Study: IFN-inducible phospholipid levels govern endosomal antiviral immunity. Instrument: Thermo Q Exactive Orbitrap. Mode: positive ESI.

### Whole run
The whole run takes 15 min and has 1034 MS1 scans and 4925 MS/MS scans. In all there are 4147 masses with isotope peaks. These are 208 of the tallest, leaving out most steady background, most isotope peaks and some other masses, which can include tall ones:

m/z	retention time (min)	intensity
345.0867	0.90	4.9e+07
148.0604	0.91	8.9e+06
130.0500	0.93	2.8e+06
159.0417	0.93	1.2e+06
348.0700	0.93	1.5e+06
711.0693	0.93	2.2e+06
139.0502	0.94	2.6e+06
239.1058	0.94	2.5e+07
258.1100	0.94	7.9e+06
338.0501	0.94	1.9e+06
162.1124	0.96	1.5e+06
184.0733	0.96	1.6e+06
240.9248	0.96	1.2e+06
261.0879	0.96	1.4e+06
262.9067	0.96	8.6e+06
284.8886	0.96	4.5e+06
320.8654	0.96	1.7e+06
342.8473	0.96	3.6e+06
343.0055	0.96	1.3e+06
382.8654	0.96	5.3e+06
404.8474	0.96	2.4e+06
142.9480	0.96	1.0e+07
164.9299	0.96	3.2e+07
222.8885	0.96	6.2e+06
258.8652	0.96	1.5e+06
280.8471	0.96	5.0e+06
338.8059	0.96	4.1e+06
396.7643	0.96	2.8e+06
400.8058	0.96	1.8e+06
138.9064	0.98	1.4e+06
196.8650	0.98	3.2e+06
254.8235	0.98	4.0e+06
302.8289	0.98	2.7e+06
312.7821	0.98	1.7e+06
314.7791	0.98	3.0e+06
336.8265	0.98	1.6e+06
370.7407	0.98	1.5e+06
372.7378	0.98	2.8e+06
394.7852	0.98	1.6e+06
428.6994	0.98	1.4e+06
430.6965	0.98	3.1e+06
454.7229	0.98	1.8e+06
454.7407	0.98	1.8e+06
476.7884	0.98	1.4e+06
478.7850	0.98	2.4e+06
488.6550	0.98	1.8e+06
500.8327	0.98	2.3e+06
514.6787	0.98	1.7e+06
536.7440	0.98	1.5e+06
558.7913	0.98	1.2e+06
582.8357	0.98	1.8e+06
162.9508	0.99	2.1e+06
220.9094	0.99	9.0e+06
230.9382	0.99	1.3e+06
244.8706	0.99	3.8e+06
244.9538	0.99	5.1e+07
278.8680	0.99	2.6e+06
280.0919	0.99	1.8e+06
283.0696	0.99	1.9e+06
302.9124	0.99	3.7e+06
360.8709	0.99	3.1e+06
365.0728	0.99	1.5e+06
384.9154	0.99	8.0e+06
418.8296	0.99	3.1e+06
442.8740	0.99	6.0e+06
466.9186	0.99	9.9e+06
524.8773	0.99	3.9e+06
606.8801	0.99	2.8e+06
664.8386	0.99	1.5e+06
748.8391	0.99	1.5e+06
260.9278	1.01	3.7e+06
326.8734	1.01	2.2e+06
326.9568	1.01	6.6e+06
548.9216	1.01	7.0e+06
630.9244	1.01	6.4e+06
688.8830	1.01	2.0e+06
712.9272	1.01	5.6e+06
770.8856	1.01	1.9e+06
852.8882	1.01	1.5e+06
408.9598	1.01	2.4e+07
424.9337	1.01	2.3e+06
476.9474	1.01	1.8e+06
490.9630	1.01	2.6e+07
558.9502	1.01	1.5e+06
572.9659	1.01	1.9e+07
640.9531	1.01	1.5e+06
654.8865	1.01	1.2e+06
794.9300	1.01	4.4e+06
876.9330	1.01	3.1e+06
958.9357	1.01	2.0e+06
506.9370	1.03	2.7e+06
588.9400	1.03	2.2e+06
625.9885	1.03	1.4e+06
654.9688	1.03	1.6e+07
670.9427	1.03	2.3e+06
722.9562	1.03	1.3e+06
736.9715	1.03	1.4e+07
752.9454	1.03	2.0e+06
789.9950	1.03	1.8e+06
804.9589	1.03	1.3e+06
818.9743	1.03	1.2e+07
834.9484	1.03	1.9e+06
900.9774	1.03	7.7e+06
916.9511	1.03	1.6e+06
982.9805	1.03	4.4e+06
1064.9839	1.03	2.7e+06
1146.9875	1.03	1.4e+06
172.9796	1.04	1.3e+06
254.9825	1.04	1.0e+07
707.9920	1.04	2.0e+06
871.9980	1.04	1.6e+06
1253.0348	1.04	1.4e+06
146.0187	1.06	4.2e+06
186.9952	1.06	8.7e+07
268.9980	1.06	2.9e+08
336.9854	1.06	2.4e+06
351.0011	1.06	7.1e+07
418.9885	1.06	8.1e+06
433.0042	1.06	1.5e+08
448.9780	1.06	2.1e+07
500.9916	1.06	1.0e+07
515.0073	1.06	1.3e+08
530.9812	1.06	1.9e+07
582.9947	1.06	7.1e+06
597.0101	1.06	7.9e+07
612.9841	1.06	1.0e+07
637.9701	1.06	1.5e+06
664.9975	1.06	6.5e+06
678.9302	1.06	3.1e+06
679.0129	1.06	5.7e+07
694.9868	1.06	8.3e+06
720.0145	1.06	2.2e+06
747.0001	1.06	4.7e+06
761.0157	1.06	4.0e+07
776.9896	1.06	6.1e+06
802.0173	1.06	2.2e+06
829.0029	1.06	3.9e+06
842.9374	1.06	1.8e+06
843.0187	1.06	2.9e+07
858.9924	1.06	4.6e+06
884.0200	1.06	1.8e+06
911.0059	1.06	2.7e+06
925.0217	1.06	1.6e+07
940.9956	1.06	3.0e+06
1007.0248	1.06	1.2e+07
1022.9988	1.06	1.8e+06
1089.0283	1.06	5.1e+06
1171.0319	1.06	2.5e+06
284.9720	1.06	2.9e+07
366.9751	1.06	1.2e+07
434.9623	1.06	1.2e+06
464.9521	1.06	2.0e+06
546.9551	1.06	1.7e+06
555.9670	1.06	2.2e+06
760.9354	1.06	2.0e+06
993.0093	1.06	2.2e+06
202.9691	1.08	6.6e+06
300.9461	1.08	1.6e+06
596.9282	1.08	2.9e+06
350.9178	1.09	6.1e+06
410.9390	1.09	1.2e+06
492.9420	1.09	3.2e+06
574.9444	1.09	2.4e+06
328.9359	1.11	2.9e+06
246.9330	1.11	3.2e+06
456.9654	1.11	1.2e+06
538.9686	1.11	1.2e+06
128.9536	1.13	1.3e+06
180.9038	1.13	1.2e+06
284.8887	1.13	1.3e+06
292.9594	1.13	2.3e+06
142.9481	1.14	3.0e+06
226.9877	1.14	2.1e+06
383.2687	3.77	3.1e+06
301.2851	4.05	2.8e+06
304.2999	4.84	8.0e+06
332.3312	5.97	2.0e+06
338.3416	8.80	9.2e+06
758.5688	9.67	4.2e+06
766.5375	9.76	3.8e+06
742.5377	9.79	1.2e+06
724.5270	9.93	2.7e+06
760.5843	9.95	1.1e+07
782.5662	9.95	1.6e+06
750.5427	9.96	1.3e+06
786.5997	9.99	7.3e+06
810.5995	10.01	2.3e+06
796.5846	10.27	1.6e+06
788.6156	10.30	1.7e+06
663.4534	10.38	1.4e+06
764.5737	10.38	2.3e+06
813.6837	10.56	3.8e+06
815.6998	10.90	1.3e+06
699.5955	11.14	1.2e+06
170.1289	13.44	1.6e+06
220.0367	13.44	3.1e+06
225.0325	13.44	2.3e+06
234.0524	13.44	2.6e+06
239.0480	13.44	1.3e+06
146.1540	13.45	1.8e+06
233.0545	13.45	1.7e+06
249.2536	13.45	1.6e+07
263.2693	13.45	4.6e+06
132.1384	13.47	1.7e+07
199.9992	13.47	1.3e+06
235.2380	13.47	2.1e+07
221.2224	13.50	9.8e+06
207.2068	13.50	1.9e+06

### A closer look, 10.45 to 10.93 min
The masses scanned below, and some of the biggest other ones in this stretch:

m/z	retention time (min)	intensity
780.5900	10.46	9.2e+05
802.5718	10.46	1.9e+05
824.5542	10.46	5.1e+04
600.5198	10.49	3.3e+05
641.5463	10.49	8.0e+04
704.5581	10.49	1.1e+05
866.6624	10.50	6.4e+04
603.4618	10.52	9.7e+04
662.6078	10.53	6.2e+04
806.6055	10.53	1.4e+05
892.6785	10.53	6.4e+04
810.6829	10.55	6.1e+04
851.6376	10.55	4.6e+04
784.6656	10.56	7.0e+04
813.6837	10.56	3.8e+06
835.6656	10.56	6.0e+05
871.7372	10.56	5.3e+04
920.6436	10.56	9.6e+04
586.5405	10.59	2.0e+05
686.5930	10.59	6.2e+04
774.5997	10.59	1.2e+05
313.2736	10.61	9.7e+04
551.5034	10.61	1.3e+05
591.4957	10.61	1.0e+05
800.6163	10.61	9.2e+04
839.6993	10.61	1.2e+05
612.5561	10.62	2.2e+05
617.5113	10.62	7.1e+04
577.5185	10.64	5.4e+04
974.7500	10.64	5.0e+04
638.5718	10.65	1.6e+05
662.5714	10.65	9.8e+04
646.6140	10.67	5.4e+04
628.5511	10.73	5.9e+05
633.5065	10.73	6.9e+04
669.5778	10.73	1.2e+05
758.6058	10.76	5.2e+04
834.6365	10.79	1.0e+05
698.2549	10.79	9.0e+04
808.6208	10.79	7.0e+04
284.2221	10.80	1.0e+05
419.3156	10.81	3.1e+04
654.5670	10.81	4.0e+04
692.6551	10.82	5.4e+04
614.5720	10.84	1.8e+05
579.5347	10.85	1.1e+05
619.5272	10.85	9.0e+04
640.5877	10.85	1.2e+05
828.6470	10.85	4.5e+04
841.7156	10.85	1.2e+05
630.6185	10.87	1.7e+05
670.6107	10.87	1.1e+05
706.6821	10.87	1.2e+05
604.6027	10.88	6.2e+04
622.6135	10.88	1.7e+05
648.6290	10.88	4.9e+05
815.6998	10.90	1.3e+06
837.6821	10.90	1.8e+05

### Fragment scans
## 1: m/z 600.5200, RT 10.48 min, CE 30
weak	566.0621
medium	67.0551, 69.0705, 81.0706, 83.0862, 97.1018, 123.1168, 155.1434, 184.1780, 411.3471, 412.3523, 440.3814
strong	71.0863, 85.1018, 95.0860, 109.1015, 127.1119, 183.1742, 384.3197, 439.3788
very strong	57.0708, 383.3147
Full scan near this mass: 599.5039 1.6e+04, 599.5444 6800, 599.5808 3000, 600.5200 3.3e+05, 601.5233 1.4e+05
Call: Fragment formulas: 439.3788 C27H51O4+, 183.1742 C12H23O+, 95.0860 C7H11+, 57.0708 C4H9+. Composition C35H70NO6+; not identified further. Confidence 1.00. Likely class: Glycerolipids.

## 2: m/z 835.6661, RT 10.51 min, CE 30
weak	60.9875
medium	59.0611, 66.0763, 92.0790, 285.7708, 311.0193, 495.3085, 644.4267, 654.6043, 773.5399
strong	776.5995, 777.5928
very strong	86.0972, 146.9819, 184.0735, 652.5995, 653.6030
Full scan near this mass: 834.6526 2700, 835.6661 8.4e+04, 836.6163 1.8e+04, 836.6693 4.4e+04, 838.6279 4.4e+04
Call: Peaks explained: 777.5928 C43H83N2NaO6P+, 146.9819 C2H5NaO4P+, 86.0972 C5H12N+, 59.0611 C2H7N2+. Composition C47H93N2NaO6P+; not identified further. Confidence 0.98. Likely class: Sphingolipids.

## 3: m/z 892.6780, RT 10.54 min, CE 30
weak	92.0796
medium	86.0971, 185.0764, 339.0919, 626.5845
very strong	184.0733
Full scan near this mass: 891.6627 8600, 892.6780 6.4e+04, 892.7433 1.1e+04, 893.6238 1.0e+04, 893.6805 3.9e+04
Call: Lipid: PC 44:5 (C52H94NO8P, [M+H]+).

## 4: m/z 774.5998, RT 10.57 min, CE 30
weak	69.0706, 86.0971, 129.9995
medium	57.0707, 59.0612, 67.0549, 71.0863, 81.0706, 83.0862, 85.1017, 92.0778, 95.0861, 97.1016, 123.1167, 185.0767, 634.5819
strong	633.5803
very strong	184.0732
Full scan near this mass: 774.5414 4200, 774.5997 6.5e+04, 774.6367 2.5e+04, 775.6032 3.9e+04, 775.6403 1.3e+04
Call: Peaks explained: 184.0732 C5H15NO4P+, 95.0861 C7H11+. The ion is best explained as C43H85NO8P+.

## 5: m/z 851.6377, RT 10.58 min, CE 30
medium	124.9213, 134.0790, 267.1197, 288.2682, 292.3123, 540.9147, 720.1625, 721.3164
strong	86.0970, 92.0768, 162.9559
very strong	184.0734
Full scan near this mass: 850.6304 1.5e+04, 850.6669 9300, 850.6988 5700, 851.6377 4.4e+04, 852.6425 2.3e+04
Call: Comes out with scan 2, and the two masses fit one molecule, C47H93N2O6P, as [M+Na]+ there and [M+K]+ here. A weak lead: SM 42:2;O2, C47H93N2O6P, [M+K]+. Another ion of the same compound would help confirm this. Confidence 0.50.

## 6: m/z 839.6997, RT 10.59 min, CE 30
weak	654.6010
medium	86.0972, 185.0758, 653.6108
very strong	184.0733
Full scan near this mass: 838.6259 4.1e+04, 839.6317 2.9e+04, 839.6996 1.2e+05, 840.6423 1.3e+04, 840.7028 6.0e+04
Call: Ion C49H96N2O6P+, likely [M+H]+ of C49H95N2O6P; structure open. Confidence 0.94.

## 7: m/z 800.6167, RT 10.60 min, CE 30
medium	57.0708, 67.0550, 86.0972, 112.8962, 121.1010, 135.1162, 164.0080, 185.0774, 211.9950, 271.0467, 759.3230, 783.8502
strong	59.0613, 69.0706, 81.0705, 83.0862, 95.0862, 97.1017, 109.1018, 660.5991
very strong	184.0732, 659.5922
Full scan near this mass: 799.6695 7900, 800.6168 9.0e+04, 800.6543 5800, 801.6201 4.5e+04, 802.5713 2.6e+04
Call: Composition C45H87NO8P+; not identified further. Confidence 0.97. Likely class: Glycerophospholipids.

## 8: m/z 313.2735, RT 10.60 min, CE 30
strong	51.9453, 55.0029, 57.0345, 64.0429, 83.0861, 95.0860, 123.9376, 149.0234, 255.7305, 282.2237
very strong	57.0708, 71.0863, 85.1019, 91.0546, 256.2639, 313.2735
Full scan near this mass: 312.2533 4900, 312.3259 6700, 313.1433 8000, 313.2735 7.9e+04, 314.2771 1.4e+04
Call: Composition C19H37O3+; not identified further. May be an in-source fragment. Confidence 0.95.

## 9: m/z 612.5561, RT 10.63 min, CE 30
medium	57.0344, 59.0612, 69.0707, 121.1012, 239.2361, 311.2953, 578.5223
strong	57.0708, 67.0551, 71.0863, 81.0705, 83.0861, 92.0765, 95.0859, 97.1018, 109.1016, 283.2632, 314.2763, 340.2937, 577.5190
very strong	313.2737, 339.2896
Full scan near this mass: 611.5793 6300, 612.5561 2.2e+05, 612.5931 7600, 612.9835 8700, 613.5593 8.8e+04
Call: [M+NH4]+ of DG 16:0_18:1, C37H70O5 (rule-based lipid annotation).

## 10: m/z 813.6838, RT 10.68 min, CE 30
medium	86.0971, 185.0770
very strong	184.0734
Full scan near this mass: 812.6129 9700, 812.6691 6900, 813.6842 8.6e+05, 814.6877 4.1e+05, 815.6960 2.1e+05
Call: Comes out with scan 5, and the two masses fit one molecule, C47H93N2O6P, as [M+K]+ there and [M+H]+ here. Fragment formulas: 184.0734 C5H15NO4P+, 86.0971 C5H12N+. [M+H]+ of SM 42:2;O2, C47H93N2O6P (rule-based lipid annotation).

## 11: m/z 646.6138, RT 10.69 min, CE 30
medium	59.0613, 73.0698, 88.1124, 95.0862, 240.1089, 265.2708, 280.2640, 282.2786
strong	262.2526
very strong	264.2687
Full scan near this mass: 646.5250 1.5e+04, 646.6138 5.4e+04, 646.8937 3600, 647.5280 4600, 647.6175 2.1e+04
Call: Cer 42:3;O2, C42H79NO3, [M+H]+; ceramide by its class-specific fragments. Sum composition; the individual chains are not resolved.

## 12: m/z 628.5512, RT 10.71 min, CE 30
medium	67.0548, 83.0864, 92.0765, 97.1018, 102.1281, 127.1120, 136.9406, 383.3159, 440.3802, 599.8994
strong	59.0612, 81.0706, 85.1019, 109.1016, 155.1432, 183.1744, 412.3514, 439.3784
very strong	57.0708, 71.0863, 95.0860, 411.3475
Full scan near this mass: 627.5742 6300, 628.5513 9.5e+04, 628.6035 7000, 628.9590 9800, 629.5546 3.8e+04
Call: Fragments: 411.3475 C25H47O4+, 95.0860 C7H11+, 57.0708 C4H9+. Composition C37H74NO6+; not identified further. Confidence 1.00. Likely class: Glycerolipids.

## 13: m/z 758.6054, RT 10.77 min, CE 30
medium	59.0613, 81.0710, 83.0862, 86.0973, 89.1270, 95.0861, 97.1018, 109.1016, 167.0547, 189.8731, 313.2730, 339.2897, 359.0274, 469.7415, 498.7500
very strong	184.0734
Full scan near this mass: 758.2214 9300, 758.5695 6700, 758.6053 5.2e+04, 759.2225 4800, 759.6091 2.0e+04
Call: Composition C43H85NO7P+; not identified further. Confidence 0.92. Likely class: Glycerophospholipids.

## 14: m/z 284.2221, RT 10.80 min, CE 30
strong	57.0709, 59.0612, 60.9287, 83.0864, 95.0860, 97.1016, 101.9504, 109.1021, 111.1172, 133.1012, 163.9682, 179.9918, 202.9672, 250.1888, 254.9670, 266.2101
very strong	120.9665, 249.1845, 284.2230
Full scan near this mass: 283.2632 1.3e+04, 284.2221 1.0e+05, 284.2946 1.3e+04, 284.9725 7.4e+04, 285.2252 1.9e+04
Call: Tentative composition C16H30NO3+.

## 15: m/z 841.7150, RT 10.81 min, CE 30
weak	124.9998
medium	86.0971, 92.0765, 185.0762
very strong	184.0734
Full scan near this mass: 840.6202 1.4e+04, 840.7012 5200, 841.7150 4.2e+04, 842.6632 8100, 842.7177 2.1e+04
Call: SM 44:2;O2, C49H97N2O6P, [M+H]+; sphingomyelin by its class-specific fragments.

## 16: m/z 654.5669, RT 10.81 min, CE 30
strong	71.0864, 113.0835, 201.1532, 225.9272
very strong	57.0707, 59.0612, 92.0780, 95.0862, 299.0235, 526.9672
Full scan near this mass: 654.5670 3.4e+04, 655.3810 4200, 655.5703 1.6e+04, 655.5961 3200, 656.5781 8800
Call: Tentative composition C39H76NO6+. A better scan would help confirm this.

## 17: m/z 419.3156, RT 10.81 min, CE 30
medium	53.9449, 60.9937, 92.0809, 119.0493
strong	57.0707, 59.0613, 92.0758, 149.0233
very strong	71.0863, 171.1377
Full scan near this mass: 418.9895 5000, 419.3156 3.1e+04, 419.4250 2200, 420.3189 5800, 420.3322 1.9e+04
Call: Tentative composition C26H43O4+. This spectrum alone may not be enough to confirm it. Confidence 0.84.
Candidates for C26H42O4 [M+H]+, with the chance of each: 0.18 Diisononyl phthalate, CC(C)CCCCCCOC(=O)c1ccccc1C(=O)OCCCCCCC(C)C; 0.10 Octyl decyl phthalate, CCCCCCCCCCOC(=O)c1ccccc1C(=O)OCCCCCCCC; 0.08 Maxacalcitol, C=C1C(=CC=C2CCCC3(C)C2CCC3C(C)OCCC(C)(C)O)CC(O)CC1O; 0.05 Dinonyl phthalate, CCCCCCCCCOC(=O)c1ccccc1C(=O)OCCCCCCCCC; 0.59 other

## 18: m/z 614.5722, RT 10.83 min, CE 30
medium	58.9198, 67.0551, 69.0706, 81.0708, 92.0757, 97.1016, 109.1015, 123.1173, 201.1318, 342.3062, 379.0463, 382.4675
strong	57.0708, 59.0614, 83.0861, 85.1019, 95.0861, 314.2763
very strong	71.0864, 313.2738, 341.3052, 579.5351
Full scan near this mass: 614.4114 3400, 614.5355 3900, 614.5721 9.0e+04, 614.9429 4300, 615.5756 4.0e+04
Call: [M+NH4]+ of DG 16:0_18:0, C37H72O5 (rule-based lipid annotation). Branching and the place of the chain on the backbone are not determined.

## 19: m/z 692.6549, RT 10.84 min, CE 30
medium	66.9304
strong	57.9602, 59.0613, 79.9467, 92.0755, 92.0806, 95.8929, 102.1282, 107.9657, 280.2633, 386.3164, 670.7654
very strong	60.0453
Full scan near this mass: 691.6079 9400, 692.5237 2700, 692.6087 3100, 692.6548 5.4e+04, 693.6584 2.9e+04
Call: Assigned product ions: 102.1282 C6H16N+, 60.0453 C2H6NO+. Tentative composition C44H86NO4+. Some main peaks are unassigned, so the spectrum may be mixed.

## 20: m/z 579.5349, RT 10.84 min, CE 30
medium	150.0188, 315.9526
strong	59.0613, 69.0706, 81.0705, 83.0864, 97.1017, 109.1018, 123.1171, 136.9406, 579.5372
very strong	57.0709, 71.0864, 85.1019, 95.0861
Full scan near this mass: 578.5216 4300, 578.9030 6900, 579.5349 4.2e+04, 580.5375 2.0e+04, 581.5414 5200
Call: Comes out with scan 18, and together they fit one molecule, C37H72O5, as [M+NH4]+ there and [M+H-H2O]+ here. The ion is then C37H71O4+.

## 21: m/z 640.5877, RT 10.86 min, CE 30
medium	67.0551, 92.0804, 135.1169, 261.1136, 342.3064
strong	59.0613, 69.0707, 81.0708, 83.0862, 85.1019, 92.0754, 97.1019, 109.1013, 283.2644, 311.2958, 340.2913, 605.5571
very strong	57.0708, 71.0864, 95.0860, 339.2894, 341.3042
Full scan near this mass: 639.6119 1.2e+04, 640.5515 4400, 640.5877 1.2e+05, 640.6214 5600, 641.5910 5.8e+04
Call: Composition C39H78NO5+; not identified further. Confidence 1.00. Likely class: Glycerolipids.

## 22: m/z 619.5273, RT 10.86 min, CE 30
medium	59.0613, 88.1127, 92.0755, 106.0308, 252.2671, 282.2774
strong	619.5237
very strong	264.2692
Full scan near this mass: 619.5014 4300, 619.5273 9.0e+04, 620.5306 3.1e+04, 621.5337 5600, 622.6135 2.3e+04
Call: Appears at about the same time as scan 18, and the two masses fit one molecule, C37H72O5, as [M+NH4]+ there and [M+Na]+ here. The ion is then C37H72NaO5+.

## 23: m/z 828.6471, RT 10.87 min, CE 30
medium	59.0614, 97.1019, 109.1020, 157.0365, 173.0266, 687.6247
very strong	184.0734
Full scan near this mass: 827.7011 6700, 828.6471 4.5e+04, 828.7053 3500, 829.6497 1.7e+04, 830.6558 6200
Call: Composition C47H91NO8P+; not identified further. Confidence 0.98. Likely class: Glycerophospholipids.

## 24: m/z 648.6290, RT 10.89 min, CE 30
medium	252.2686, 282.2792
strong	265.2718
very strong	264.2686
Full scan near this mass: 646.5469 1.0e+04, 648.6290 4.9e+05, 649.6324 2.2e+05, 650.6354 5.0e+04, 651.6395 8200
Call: ceramide; Cer 18:1;O2/24:1; C42H81NO3; [M+H]+.

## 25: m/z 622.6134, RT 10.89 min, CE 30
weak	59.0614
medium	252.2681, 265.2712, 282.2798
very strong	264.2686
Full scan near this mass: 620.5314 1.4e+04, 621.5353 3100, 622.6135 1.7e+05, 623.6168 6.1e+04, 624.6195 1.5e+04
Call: Cer 18:1;O2/22:0, C40H79NO3, [M+H]+; ceramide by its class-specific fragments.

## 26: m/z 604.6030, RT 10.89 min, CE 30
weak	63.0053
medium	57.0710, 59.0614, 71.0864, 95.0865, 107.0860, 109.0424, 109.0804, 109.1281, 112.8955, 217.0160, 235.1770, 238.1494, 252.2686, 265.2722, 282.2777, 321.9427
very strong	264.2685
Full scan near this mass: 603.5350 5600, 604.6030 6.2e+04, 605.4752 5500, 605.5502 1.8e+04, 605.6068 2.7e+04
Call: Lipid: Cer 18:1;O2/22:0 (C40H79NO3, [M+H-H2O]+).

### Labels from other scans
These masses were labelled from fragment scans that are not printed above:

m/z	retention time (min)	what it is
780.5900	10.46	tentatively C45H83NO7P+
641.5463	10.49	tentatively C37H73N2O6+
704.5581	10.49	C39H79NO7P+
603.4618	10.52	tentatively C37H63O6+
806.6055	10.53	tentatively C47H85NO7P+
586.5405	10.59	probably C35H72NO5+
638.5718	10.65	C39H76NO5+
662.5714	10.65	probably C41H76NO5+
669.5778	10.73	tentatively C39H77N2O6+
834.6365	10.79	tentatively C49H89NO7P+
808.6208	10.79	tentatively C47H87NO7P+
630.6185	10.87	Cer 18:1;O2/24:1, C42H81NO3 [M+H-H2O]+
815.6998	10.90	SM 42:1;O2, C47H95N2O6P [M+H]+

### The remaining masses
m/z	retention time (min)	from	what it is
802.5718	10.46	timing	probably [M+Na]+ of the molecule that gives 780.5900 (tentatively C45H82NO7P)
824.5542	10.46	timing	probably [M+2Na-H]+ of the molecule that gives 780.5900 (tentatively C45H82NO7P)
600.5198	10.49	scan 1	C35H70NO6+
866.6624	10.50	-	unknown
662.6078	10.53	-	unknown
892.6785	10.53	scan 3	PC 44:5, C52H94NO8P [M+H]+
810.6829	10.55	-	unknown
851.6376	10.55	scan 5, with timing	probably [M+K]+ of the molecule that gives 813.6837 (SM 42:2;O2)
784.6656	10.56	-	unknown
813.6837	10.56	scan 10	SM 42:2;O2, C47H93N2O6P [M+H]+
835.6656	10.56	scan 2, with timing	probably [M+Na]+ of the molecule that gives 813.6837 (SM 42:2;O2)
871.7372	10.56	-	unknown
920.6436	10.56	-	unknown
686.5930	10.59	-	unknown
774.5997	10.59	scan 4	C43H85NO8P+
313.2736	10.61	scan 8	C19H37O3+
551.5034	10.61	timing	probably [M+H-H2O]+ of the molecule that gives 586.5405 (C35H68O5)
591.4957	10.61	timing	probably [M+Na]+ of the molecule that gives 586.5405 (C35H68O5)
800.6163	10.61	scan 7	C45H87NO8P+
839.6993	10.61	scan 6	probably C49H95N2O6P [M+H]+
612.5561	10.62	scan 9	DG 16:0_18:1, C37H70O5 [M+NH4]+
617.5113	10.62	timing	probably [M+Na]+ of the molecule that gives 612.5561 (DG 16:0_18:1)
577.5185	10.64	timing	probably [M+H-H2O]+ of the molecule that gives 612.5561 (DG 16:0_18:1)
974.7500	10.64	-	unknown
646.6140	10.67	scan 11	Cer 42:3;O2, C42H79NO3 [M+H]+
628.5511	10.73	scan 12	C37H74NO6+
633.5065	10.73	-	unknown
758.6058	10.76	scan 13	C43H85NO7P+
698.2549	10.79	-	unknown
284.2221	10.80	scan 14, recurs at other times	tentatively C16H30NO3+ (perhaps background, or a peak's tail)
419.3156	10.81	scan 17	tentatively C26H43O4+
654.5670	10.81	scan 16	tentatively C39H76NO6+
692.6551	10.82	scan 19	tentatively C44H86NO4+ (the spectrum may be mixed)
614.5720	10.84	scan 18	DG 16:0_18:0, C37H72O5 [M+NH4]+
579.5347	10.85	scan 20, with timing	probably [M+H-H2O]+ of the molecule that gives 614.5720 (DG 16:0_18:0)
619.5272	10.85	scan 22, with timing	probably [M+Na]+ of the molecule that gives 614.5720 (DG 16:0_18:0)
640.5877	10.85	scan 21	C39H78NO5+
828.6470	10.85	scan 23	C47H91NO8P+
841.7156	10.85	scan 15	SM 44:2;O2, C49H97N2O6P [M+H]+
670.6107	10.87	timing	probably [M+Na]+ of the molecule that gives 648.6290 (Cer 18:1;O2/24:1)
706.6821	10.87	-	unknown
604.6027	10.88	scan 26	Cer 18:1;O2/22:0, C40H79NO3 [M+H-H2O]+
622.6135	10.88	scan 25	Cer 18:1;O2/22:0, C40H79NO3 [M+H]+
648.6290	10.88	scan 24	Cer 18:1;O2/24:1, C42H81NO3 [M+H]+
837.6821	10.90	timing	probably [M+Na]+ of the molecule that gives 815.6998 (SM 42:1;O2)

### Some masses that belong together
- At 10.46 min, 3 masses probably come from one molecule, C45H82NO7P: 780.5900 [M+H]+, 802.5718 [M+Na]+ and 824.5542 [M+2Na-H]+.
- At 10.56 min, 3 masses probably come from one molecule, SM 42:2;O2 (C47H93N2O6P): 813.6837 [M+H]+, 835.6656 [M+Na]+ and 851.6376 [M+K]+.
- At 10.59 min, 3 masses probably come from one molecule, C35H68O5: 586.5405 [M+NH4]+, 591.4957 [M+Na]+ and 551.5034 [M+H-H2O]+.
- At 10.62 min, 3 masses probably come from one molecule, DG 16:0_18:1 (C37H70O5): 612.5561 [M+NH4]+, 617.5113 [M+Na]+ and 577.5185 [M+H-H2O]+.
- At 10.84 min, 3 masses probably come from one molecule, DG 16:0_18:0 (C37H72O5): 614.5720 [M+NH4]+, 619.5272 [M+Na]+ and 579.5347 [M+H-H2O]+.
- At 10.88 min, 2 masses probably come from one molecule, Cer 18:1;O2/24:1 (C42H81NO3): 648.6290 [M+H]+ and 670.6107 [M+Na]+.
- At 10.90 min, 2 masses probably come from one molecule, SM 42:1;O2 (C47H95N2O6P): 815.6998 [M+H]+ and 837.6821 [M+Na]+.